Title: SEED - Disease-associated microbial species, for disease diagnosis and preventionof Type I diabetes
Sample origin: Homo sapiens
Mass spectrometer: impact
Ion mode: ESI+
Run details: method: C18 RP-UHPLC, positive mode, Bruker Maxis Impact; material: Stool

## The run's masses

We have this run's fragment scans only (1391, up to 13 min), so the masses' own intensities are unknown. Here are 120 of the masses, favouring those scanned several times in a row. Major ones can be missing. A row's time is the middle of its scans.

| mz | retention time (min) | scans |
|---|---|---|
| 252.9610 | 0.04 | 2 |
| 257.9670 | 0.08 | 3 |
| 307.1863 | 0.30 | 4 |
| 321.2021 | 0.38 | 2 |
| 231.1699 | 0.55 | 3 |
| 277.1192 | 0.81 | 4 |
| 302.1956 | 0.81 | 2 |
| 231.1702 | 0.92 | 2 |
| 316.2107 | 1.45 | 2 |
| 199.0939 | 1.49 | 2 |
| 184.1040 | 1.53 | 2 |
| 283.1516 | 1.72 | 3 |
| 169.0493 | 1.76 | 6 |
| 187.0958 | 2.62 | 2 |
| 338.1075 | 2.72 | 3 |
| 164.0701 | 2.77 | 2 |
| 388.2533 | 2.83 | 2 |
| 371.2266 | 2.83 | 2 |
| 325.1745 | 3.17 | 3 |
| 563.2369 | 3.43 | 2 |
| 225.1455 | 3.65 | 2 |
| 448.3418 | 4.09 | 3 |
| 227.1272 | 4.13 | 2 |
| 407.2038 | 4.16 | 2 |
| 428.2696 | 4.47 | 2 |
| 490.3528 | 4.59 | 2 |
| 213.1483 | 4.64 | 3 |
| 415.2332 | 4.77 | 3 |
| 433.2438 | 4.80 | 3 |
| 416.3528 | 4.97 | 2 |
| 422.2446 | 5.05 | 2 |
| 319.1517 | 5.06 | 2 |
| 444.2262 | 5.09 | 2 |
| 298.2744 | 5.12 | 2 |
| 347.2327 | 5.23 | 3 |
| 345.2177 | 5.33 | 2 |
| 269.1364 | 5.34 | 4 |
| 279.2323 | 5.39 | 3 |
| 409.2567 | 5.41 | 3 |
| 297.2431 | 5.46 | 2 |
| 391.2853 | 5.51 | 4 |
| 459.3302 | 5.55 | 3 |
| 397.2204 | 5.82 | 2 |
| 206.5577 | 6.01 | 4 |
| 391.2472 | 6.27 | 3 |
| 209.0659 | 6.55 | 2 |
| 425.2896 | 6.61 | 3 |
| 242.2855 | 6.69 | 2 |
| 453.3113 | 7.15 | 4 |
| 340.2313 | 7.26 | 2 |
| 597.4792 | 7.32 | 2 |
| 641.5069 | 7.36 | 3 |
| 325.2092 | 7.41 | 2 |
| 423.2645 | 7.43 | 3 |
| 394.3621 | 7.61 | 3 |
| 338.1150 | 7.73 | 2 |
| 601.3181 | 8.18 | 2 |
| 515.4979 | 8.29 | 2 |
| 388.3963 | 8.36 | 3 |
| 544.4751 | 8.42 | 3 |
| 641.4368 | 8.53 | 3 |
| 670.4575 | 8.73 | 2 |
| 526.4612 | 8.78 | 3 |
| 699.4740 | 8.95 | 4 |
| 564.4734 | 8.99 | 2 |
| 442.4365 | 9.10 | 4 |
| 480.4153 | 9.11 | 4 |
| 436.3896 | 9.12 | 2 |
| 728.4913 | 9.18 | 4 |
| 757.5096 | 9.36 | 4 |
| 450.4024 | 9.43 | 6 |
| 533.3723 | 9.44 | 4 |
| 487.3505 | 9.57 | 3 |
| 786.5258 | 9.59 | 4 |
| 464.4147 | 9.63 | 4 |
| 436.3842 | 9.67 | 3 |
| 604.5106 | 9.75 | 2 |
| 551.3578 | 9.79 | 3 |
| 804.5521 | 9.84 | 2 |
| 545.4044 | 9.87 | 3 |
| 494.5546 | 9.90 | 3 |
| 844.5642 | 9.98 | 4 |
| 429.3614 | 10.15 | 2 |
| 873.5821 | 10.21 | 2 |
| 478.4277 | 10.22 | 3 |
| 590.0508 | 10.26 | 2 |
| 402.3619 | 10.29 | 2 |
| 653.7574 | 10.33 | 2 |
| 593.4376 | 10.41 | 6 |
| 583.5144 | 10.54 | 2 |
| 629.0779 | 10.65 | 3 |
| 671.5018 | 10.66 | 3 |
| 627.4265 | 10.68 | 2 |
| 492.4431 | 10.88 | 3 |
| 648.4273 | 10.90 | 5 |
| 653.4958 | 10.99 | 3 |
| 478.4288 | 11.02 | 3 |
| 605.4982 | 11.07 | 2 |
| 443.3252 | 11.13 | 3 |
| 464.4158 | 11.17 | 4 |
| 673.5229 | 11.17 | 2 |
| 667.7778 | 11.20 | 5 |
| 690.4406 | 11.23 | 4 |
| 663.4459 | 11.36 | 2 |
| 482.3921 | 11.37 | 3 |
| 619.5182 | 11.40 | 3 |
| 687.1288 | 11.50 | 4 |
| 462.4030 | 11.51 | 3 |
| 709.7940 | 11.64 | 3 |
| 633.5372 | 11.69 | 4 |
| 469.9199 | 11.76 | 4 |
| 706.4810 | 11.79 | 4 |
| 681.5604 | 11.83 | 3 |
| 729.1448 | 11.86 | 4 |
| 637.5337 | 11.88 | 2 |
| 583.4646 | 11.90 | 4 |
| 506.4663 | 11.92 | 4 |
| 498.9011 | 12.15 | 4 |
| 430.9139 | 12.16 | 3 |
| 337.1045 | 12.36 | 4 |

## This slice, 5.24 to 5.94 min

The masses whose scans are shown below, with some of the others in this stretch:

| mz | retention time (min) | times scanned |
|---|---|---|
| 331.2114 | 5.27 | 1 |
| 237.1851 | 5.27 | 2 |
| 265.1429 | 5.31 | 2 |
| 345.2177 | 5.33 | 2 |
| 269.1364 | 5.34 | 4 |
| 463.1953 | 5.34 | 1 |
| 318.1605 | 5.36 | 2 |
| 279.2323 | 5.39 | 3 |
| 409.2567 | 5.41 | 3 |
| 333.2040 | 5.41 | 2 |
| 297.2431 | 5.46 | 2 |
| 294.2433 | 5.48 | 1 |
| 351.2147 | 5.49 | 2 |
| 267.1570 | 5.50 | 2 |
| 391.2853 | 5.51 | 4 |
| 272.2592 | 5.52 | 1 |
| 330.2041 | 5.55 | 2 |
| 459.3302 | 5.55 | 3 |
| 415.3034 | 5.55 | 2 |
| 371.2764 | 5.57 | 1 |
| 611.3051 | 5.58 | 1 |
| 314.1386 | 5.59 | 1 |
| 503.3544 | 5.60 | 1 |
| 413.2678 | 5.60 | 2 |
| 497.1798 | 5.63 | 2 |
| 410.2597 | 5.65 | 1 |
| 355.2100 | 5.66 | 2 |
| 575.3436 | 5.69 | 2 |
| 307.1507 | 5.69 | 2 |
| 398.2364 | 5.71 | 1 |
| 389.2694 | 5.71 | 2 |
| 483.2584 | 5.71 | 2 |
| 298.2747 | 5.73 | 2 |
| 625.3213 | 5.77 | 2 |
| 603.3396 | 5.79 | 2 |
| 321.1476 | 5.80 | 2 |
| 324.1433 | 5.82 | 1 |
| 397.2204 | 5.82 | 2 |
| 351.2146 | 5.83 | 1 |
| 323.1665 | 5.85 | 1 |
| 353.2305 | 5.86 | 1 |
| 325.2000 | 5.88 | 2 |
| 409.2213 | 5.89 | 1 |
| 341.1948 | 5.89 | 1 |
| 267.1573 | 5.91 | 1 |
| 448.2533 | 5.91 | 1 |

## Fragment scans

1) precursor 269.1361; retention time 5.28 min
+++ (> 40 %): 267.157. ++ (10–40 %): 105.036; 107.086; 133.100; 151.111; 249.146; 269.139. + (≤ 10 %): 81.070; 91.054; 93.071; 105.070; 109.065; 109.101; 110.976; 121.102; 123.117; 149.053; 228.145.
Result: Ion formula probably C14H21O5+. A better scan would help confirm this. Much of the strong signal is not assigned to this ion.

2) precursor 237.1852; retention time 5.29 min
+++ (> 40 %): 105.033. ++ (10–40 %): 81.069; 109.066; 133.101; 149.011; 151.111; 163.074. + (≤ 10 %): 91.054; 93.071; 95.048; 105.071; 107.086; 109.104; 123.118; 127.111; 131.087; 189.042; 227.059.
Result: Likely formula C15H24O2 ([M+H]+, ion C15H25O2+). A better scan would help confirm this.
Peaks:
  151.111: C10H15O+ loss of C5H10O
  133.101: C10H13+ loss of C5H12O2
  127.111: C8H15O+ loss of C7H10O
  123.118: C9H15+ loss of C6H10O2
  109.066: C7H9O+ loss of C8H16O
  107.086: C8H11+ loss of C7H14O2
  105.071: C8H9+ loss of C7H16O2
  105.033: C7H5O+
  95.048: C6H7O+ loss of C9H18O
  93.071: C7H9+ loss of C8H16O2
  91.054: C7H7+ loss of C8H18O2
  81.069: C6H9+ loss of C9H16O2

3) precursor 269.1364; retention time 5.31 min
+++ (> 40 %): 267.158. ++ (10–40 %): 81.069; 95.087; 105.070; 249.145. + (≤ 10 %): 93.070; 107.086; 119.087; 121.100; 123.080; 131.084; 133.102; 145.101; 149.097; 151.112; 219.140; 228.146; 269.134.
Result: Ion formula probably C14H21O5+. A better scan would help confirm this. Much of the strong signal is not assigned to this ion.

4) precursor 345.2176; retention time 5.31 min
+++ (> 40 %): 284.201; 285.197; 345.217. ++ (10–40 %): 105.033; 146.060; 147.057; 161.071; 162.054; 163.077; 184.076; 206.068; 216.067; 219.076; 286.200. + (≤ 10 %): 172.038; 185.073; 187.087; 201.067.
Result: Likely formula C20H28N2O3 ([M+H]+, ion C20H29N2O3+).
Peaks:
  345.217: precursor
  285.197: C18H25N2O+ loss of C2H4O2
  284.201: C19H26NO+ loss of CH3NO2
  219.076: C11H11N2O3+ loss of C9H18
  216.067: C12H10NO3+ loss of C8H19N
  201.067: C11H9N2O2+ loss of C9H20O
  187.087: C11H11N2O+ loss of C9H18O2
  185.073: C11H9N2O+ loss of C9H20O2
  184.076: C12H10NO+ loss of C8H19NO2
  172.038: C10H6NO2+ loss of C10H23NO
  163.077: C10H11O2+ loss of C10H18N2O
  162.054: C9H8NO2+ loss of C11H21NO
  161.071: C9H9N2O+ loss of C11H20O2
  147.057: C8H7N2O+ loss of C12H22O2
  146.060: C9H8NO+ loss of C11H21NO2
  105.033: C7H5O+

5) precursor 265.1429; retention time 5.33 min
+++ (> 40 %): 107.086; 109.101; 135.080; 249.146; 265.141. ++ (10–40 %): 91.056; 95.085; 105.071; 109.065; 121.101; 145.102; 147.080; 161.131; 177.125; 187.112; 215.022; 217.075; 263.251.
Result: Composition C15H21O4+; not identified further.
Peaks:
  265.141: precursor
  187.112: C13H15O+ loss of C2H6O3
  177.125: C12H17O+ loss of C3H4O3
  161.131: C12H17+ loss of C3H4O4
  147.080: C10H11O+ loss of C5H10O3
  145.102: C11H13+ loss of C4H8O4
  135.080: C9H11O+ loss of C6H10O3
  121.101: C9H13+ loss of C6H8O4
  109.101: C8H13+ loss of C7H8O4
  109.065: C7H9O+ loss of C8H12O3
  107.086: C8H11+ loss of C7H10O4
  105.071: C8H9+ loss of C7H12O4
  95.085: C7H11+ loss of C8H10O4

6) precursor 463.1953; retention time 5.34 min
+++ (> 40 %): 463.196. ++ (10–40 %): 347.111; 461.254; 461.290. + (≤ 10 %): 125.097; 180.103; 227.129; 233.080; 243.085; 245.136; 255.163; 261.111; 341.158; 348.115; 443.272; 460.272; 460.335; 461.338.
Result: Ion formula probably C22H32NaO9+. A better scan would help confirm this.
Peaks:
  463.196: precursor
  347.111: C16H20NaO7+ loss of C6H12O2
  227.129: C12H19O4+
  125.097: C8H13O+

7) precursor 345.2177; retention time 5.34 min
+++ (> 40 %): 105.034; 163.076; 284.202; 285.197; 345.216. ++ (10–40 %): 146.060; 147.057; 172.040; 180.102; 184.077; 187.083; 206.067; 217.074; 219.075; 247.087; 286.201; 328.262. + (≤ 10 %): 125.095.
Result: Ion formula probably C20H29N2O3+. A better scan would help confirm this.
Peaks:
  345.216: precursor
  285.197: C18H25N2O+ loss of C2H4O2
  284.202: C19H26NO+ loss of CH3NO2
  219.075: C11H11N2O3+ loss of C9H18
  184.077: C12H10NO+ loss of C8H19NO2
  180.102: C10H14NO2+ loss of C10H15NO
  172.040: C10H6NO2+ loss of C10H23NO
  163.076: C10H11O2+ loss of C10H18N2O
  147.057: C8H7N2O+ loss of C12H22O2
  146.060: C9H8NO+ loss of C11H21NO2
  125.095: C8H13O+
  105.034: C7H5O+

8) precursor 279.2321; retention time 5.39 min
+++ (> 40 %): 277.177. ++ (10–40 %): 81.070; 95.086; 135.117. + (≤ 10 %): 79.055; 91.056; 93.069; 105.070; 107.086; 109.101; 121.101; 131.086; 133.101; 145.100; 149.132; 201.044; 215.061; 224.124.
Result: Ion formula probably C18H31O2+. A better scan would help confirm this. Much of the strong signal is not assigned to this ion.

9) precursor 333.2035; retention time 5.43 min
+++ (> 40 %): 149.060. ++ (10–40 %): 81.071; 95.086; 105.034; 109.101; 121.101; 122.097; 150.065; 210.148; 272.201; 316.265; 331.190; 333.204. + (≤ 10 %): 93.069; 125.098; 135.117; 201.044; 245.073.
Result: Ion formula probably C20H29O4+. A better scan would help confirm this.
Peaks:
  333.204: precursor
  149.060: C9H9O2+ loss of C11H20O2
  135.117: C10H15+ loss of C10H14O4
  121.101: C9H13+
  109.101: C8H13+
  105.034: C7H5O+
  95.086: C7H11+
  93.069: C7H9+
  81.071: C6H9+

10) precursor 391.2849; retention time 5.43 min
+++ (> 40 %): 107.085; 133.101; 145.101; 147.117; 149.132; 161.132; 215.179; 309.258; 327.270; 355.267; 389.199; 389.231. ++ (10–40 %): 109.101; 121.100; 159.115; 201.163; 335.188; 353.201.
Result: Likely 12-Ketolithocholic acid, CC(CCC(=O)O)C1CCC2C3CCC4CC(O)CCC4(C)C3CC(=O)C12C or a close isomer (C24H38O4, [M+H]+).
Peaks:
  355.267: C24H35O2+ loss of 2 H2O
  327.270: C23H35O+ loss of CH2O2 + H2O
  309.258: C23H33+
  215.179: C16H23+ loss of C8H16O4
  201.163: C15H21+ loss of C9H18O4
  161.132: C12H17+
  159.115: C12H15+
  149.132: C11H17+
  147.117: C11H15+
  145.101: C11H13+
  133.101: C10H13+
  121.100: C9H13+
  109.101: C8H13+
  107.085: C8H11+
Chance of each structure for C24H38O4 [M+H]+:
  12-Ketolithocholic acid, CC(CCC(=O)O)C1CCC2C3CCC4CC(O)CCC4(C)C3CC(=O)C12C (0.22)
  3a,7k-chenodeoxy-cholic-acid, CC(CCC(=O)O)C1CCC2C3C(=O)CC4CC(O)CCC4(C)C3CCC12C (0.07)
  3beta-Hydroxy-11-oxo-5beta-cholan-24-oic Acid, CC(CCC(=O)O)C1CCC2C3CCC4CC(O)CCC4(C)C3C(=O)CC12C (0.06)
  7beta-Hydroxy-12-oxo-5beta-cholan-24-oic Acid, CC(CCC(=O)O)C1CCC2C3C(O)CC4CCCCC4(C)C3CC(=O)C12C (0.05)
  CC(CCC(=O)O)C1CCC2C3CC(=O)C4CC(O)CCC4(C)C3CCC12C (0.05)
  none of these (0.55)

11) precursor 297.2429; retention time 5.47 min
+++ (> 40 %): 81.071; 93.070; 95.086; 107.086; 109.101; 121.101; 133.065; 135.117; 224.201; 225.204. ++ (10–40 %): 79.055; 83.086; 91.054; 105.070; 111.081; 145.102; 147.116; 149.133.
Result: Ion formula probably C18H33O3+. A better scan would help confirm this.
Peaks:
  149.133: C11H17+ loss of C7H16O3
  147.116: C11H15+
  145.102: C11H13+
  135.117: C10H15+ loss of C8H18O3
  133.065: C9H9O+
  121.101: C9H13+ loss of C9H20O3
  111.081: C7H11O+ loss of C11H22O2
  109.101: C8H13+ loss of C10H20O3
  107.086: C8H11+ loss of C10H22O3
  105.070: C8H9+
  95.086: C7H11+
  93.070: C7H9+
  91.054: C7H7+
  83.086: C6H11+
  81.071: C6H9+
  79.055: C6H7+

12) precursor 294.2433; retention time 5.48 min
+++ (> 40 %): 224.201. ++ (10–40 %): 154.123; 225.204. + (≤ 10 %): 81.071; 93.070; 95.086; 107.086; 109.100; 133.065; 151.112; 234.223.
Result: Composition C18H32NO2+; not identified further.
Peaks:
  234.223: C16H28N+ loss of C2H4O2
  224.201: C14H26NO+ loss of C4H6O
  154.123: C9H16NO+ loss of C9H16O
  151.112: C10H15O+ loss of C8H17NO
  133.065: C9H9O+
  109.100: C8H13+ loss of C10H19NO2
  107.086: C8H11+ loss of C10H21NO2
  95.086: C7H11+ loss of C11H21NO2
  93.070: C7H9+
  81.071: C6H9+

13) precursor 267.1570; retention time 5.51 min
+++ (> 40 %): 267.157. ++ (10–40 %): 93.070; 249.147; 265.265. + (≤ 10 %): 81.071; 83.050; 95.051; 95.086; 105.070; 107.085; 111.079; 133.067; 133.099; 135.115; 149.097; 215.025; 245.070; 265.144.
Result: Ion formula probably C15H23O4+.
Peaks:
  267.157: precursor
  249.147: C15H21O3+ loss of H2O
  149.097: C10H13O+ loss of C5H10O3
  135.115: C10H15+ loss of C5H8O4
  111.079: C7H11O+ loss of C8H12O3
  107.085: C8H11+ loss of C7H12O4
  105.070: C8H9+ loss of C7H14O4
  95.086: C7H11+ loss of C8H12O4
  95.051: C6H7O+ loss of C9H16O3
  93.070: C7H9+ loss of C8H14O4
  83.050: C5H7O+ loss of C10H16O3
  81.071: C6H9+ loss of C9H14O4
Chance of each structure for C15H22O4 [M+H]+:
  CC1=COC2OC3(C)CCC4C(C)CCC1C24OO3 (0.22)
  none of these (0.78)

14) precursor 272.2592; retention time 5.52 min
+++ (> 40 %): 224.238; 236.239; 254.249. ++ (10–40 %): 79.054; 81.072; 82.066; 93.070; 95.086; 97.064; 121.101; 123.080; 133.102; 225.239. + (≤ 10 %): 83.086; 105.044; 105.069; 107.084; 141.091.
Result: Likely formula C16H33NO2 ([M+H]+, ion C16H34NO2+).
Peaks:
  254.249: C16H32NO+ loss of H2O
  236.239: C16H30N+ loss of 2 H2O
  224.238: C15H30N+ loss of CH4O2
  141.091: C8H13O2+
  133.102: C10H13+
  123.080: C8H11O+
  121.101: C9H13+
  107.084: C8H11+
  105.069: C8H9+
  97.064: C6H9O+
  95.086: C7H11+
  93.070: C7H9+
  83.086: C6H11+ loss of C10H23NO2
  82.066: C5H8N+
  81.072: C6H9+
  79.054: C6H7+

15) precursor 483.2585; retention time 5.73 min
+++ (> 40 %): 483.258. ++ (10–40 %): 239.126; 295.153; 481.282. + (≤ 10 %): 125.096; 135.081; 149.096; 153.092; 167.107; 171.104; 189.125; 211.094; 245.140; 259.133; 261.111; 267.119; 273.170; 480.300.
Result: Likely formula C23H40O9 ([M+Na]+, ion C23H40NaO9+).
Peaks:
  483.258: precursor
  267.119: C12H20NaO5+
  245.140: C12H21O5+
  211.094: C9H16NaO4+
  167.107: C10H15O2+
  153.092: C9H13O2+
  135.081: C9H11O+
  125.096: C8H13O+

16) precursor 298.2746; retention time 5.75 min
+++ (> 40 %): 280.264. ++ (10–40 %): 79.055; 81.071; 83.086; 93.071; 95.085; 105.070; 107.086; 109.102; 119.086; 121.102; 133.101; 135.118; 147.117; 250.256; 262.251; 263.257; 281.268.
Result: Likely formula C18H35NO2 ([M+H]+, ion C18H36NO2+).
Peaks:
  280.264: C18H34NO+ loss of H2O
  262.251: C18H32N+ loss of 2 H2O
  250.256: C17H32N+ loss of CH4O2
  147.117: C11H15+
  135.118: C10H15+
  133.101: C10H13+
  121.102: C9H13+
  119.086: C9H11+
  109.102: C8H13+ loss of C10H23NO2
  107.086: C8H11+
  105.070: C8H9+
  95.085: C7H11+
  93.071: C7H9+
  83.086: C6H11+
  81.071: C6H9+
  79.055: C6H7+

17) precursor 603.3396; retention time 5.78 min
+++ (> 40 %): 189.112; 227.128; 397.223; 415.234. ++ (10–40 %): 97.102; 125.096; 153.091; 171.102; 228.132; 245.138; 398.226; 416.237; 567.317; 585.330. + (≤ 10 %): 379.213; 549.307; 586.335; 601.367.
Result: Ion formula probably C30H51O12+.
Peaks:
  585.330: C30H49O11+ loss of H2O
  567.317: C30H47O10+ loss of 2 H2O
  549.307: C30H45O9+ loss of 3 H2O
  415.234: C21H35O8+ loss of C9H16O4
  397.223: C21H33O7+
  379.213: C21H31O6+
  245.138: C12H21O5+
  227.128: C12H19O4+
  189.112: C9H17O4+
  171.102: C9H15O3+
  153.091: C9H13O2+
  125.096: C8H13O+
  97.102: C7H13+

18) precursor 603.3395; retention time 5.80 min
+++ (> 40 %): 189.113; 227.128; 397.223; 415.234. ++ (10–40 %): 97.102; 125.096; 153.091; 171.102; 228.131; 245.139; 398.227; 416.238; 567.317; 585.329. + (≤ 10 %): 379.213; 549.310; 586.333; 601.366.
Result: Ion formula probably C30H51O12+.
Peaks:
  585.329: C30H49O11+ loss of H2O
  567.317: C30H47O10+ loss of 2 H2O
  549.310: C30H45O9+ loss of 3 H2O
  415.234: C21H35O8+ loss of C9H16O4
  397.223: C21H33O7+
  379.213: C21H31O6+
  245.139: C12H21O5+
  227.128: C12H19O4+
  189.113: C9H17O4+
  171.102: C9H15O3+
  153.091: C9H13O2+
  125.096: C8H13O+
  97.102: C7H13+

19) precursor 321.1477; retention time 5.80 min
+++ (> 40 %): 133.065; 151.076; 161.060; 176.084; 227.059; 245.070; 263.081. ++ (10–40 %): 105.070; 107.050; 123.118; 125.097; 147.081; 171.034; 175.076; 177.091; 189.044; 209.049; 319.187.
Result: Likely calcium adduct ion: CaC12H27NO6+.

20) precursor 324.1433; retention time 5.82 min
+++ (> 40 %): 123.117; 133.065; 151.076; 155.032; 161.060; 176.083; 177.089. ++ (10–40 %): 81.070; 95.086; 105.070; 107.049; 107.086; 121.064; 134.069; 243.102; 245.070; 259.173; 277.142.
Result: Ion formula probably C14H23NNaO6+. The call may need more than this one scan.
Peaks:
  161.060: C10H9O2+
  151.076: C9H11O2+ loss of C5H12NNaO4
  133.065: C9H9O+
  123.117: C9H15+
  121.064: C8H9O+
  107.086: C8H11+
  107.049: C7H7O+
  105.070: C8H9+
  95.086: C7H11+
  81.070: C6H9+

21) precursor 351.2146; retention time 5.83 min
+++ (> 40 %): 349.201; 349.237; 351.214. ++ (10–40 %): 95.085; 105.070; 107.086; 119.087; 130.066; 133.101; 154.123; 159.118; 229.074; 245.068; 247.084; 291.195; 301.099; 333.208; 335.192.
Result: Ion formula probably C20H31O5+. A better scan would help confirm this.

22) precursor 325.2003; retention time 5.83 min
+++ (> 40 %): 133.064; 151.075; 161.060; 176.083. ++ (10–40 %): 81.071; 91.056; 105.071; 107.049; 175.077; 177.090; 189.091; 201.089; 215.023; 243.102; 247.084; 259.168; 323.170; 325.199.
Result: Ion formula probably C18H29O5+.
Peaks:
  325.199: precursor
  259.168: C17H23O2+
  177.090: C11H13O2+ loss of C7H16O3
  175.077: C11H11O2+
  161.060: C10H9O2+
  151.075: C9H11O2+ loss of C9H18O3
  133.064: C9H9O+ loss of C9H20O4
  107.049: C7H7O+
  105.071: C8H9+
  91.056: C7H7+
  81.071: C6H9+

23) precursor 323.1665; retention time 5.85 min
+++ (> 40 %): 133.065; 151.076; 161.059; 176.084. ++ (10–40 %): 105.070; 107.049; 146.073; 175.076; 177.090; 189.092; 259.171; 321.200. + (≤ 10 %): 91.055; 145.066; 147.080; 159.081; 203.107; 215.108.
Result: Ion formula probably C21H23O3+. A better scan would help confirm this.
Peaks:
  215.108: C14H15O2+ loss of C7H8O
  203.107: C13H15O2+ loss of C8H8O
  189.092: C12H13O2+ loss of C9H10O
  175.076: C11H11O2+ loss of C10H12O
  161.059: C10H9O2+ loss of C11H14O
  159.081: C11H11O+ loss of C10H12O2
  151.076: C9H11O2+ loss of C12H12O
  147.080: C10H11O+ loss of C11H12O2
  145.066: C10H9O+ loss of C11H14O2
  133.065: C9H9O+ loss of C12H14O2
  107.049: C7H7O+
  105.070: C8H9+
  91.055: C7H7+

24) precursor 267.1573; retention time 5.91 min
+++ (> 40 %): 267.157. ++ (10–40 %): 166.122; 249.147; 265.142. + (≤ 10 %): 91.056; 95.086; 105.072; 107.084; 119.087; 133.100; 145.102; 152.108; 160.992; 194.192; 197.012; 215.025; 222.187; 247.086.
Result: Composition C15H23O4+; not identified further. A better scan would help confirm this.

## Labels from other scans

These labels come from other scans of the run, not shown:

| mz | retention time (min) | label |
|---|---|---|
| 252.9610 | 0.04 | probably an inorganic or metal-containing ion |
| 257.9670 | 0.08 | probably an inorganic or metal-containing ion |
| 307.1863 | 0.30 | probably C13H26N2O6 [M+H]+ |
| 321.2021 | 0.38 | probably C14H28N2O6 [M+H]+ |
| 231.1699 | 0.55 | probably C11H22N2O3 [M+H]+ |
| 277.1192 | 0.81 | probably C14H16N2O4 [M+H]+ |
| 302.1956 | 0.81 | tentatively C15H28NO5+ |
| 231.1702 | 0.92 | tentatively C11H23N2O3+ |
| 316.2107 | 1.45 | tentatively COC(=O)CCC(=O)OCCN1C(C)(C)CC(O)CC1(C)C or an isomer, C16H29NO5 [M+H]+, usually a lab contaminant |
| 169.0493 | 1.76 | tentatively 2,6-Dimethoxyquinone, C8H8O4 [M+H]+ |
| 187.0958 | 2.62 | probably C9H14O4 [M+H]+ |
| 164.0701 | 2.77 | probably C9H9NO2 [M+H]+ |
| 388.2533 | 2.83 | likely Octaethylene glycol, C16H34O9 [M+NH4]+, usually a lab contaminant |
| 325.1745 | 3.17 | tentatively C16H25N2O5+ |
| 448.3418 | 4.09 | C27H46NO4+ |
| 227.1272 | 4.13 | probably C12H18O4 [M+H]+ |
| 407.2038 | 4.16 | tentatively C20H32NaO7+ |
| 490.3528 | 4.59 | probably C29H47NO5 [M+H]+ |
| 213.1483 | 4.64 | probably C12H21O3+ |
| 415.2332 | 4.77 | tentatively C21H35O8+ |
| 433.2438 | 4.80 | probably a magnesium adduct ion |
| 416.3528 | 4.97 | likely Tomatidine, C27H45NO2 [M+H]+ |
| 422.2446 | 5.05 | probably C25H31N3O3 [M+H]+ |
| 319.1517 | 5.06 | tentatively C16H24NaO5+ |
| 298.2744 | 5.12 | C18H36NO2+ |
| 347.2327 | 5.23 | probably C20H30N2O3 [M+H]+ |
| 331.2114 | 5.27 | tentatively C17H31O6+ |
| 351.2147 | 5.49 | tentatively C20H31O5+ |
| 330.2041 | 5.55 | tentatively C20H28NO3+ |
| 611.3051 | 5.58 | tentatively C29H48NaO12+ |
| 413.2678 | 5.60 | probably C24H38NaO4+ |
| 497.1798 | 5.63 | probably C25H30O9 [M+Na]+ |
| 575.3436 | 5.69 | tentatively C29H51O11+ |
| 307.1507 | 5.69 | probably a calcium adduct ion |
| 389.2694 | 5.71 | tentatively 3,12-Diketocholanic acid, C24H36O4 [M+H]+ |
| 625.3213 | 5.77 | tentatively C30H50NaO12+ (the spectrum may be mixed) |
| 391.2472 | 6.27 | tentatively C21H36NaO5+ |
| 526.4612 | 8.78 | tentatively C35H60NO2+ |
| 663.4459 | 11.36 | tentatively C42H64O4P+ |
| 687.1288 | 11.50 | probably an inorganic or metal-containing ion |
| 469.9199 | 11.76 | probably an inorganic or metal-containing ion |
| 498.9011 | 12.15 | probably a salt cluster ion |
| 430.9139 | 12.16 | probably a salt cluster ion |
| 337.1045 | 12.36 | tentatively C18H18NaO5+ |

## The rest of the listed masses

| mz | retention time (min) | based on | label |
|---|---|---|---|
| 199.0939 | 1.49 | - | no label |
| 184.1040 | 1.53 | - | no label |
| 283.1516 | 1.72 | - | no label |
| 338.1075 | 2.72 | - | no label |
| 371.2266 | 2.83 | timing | probably [M+H]+ of the molecule that gives 388.2533 (likely Octaethylene glycol), usually a lab contaminant |
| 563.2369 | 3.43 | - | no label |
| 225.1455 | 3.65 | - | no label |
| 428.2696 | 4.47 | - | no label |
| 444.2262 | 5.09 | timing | probably [M+Na]+ of the molecule that gives 422.2446 (C25H31N3O3) |
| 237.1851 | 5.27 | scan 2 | probably C15H24O2 [M+H]+ |
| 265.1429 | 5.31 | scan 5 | C15H21O4+ |
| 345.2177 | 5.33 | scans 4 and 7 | probably C20H28N2O3 [M+H]+ |
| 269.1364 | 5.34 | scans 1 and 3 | tentatively C14H21O5+ (the spectrum may be mixed) |
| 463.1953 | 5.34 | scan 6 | tentatively C22H32NaO9+ |
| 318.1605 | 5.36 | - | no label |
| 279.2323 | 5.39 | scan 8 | tentatively C18H31O2+ (the spectrum may be mixed) |
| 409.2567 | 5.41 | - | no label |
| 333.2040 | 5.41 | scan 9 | tentatively C20H29O4+ |
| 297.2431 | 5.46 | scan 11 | tentatively C18H33O3+ |
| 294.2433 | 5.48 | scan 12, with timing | C18H32NO2+, though it may just be [M+Na]+ of the molecule that gives 272.2592 (C16H33NO2) |
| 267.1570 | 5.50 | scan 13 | tentatively C15H23O4+ |
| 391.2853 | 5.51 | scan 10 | likely 12-Ketolithocholic acid or an isomer, C24H38O4 [M+H]+ |
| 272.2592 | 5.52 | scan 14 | probably C16H33NO2 [M+H]+ |
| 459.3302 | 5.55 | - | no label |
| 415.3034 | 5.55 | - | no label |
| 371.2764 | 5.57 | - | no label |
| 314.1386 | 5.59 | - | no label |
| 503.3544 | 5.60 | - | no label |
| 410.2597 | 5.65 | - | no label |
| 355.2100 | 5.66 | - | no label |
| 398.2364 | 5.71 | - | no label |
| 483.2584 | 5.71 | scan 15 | probably C23H40O9 [M+Na]+ |
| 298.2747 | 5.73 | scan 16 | probably C18H35NO2 [M+H]+ |
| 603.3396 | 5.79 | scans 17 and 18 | tentatively C30H51O12+ |
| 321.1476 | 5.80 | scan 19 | probably a calcium adduct ion |
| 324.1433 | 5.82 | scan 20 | tentatively C14H23NNaO6+ |
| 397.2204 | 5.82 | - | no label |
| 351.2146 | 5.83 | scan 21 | tentatively C20H31O5+ |
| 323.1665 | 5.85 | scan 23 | tentatively C21H23O3+ |
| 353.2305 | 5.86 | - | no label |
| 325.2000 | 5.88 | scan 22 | tentatively C18H29O5+ |
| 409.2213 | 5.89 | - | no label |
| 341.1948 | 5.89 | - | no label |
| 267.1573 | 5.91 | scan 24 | probably C15H23O4+ |
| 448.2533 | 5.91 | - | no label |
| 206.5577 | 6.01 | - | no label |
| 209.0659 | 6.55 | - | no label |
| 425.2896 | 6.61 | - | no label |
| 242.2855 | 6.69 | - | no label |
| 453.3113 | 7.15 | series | probably a PEG-type polymer or detergent, one of a series 44.026 Da apart in neutral mass |
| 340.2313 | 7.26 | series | probably a PEG-type polymer or detergent, one of a series 44.026 Da apart in neutral mass |
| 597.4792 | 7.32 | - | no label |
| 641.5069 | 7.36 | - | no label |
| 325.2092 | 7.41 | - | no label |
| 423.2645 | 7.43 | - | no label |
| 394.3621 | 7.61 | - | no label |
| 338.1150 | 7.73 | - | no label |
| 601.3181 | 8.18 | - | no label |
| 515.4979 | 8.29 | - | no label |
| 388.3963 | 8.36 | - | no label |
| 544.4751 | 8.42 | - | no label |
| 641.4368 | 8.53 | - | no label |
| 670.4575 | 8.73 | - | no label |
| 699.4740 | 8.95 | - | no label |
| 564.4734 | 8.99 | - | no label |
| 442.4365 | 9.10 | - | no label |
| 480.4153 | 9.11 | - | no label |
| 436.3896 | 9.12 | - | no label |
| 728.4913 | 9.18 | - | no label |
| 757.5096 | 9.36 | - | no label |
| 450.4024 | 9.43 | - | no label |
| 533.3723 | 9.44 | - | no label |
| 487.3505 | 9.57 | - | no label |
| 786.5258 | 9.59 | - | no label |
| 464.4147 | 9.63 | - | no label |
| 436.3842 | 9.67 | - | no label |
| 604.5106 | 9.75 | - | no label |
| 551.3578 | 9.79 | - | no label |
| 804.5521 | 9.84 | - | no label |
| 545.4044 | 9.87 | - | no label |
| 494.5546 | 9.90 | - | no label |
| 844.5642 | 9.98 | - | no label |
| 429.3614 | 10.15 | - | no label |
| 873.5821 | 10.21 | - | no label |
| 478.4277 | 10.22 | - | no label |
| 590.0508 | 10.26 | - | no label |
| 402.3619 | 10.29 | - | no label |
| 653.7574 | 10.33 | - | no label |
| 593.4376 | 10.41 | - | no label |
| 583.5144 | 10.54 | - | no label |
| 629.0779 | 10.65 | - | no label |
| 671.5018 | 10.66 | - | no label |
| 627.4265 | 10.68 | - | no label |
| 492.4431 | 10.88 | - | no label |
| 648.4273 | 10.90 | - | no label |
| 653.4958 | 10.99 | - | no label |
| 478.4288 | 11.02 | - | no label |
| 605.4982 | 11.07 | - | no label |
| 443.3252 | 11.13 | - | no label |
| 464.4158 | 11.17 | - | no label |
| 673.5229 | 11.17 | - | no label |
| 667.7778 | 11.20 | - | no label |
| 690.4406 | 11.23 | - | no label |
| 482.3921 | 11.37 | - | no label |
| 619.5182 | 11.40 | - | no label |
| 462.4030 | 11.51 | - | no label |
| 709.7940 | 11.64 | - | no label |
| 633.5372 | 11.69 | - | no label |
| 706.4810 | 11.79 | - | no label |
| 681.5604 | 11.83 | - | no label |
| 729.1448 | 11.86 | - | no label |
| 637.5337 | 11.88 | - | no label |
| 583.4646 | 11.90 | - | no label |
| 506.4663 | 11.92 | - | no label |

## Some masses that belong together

- At 2.83 min, 2 masses probably come from one molecule, likely Octaethylene glycol (C16H34O9), usually a lab contaminant: 388.2533 [M+NH4]+ and 371.2266 [M+H]+.
- At 5.05 min, 2 masses probably come from one molecule, C25H31N3O3: 422.2446 [M+H]+ and 444.2262 [M+Na]+.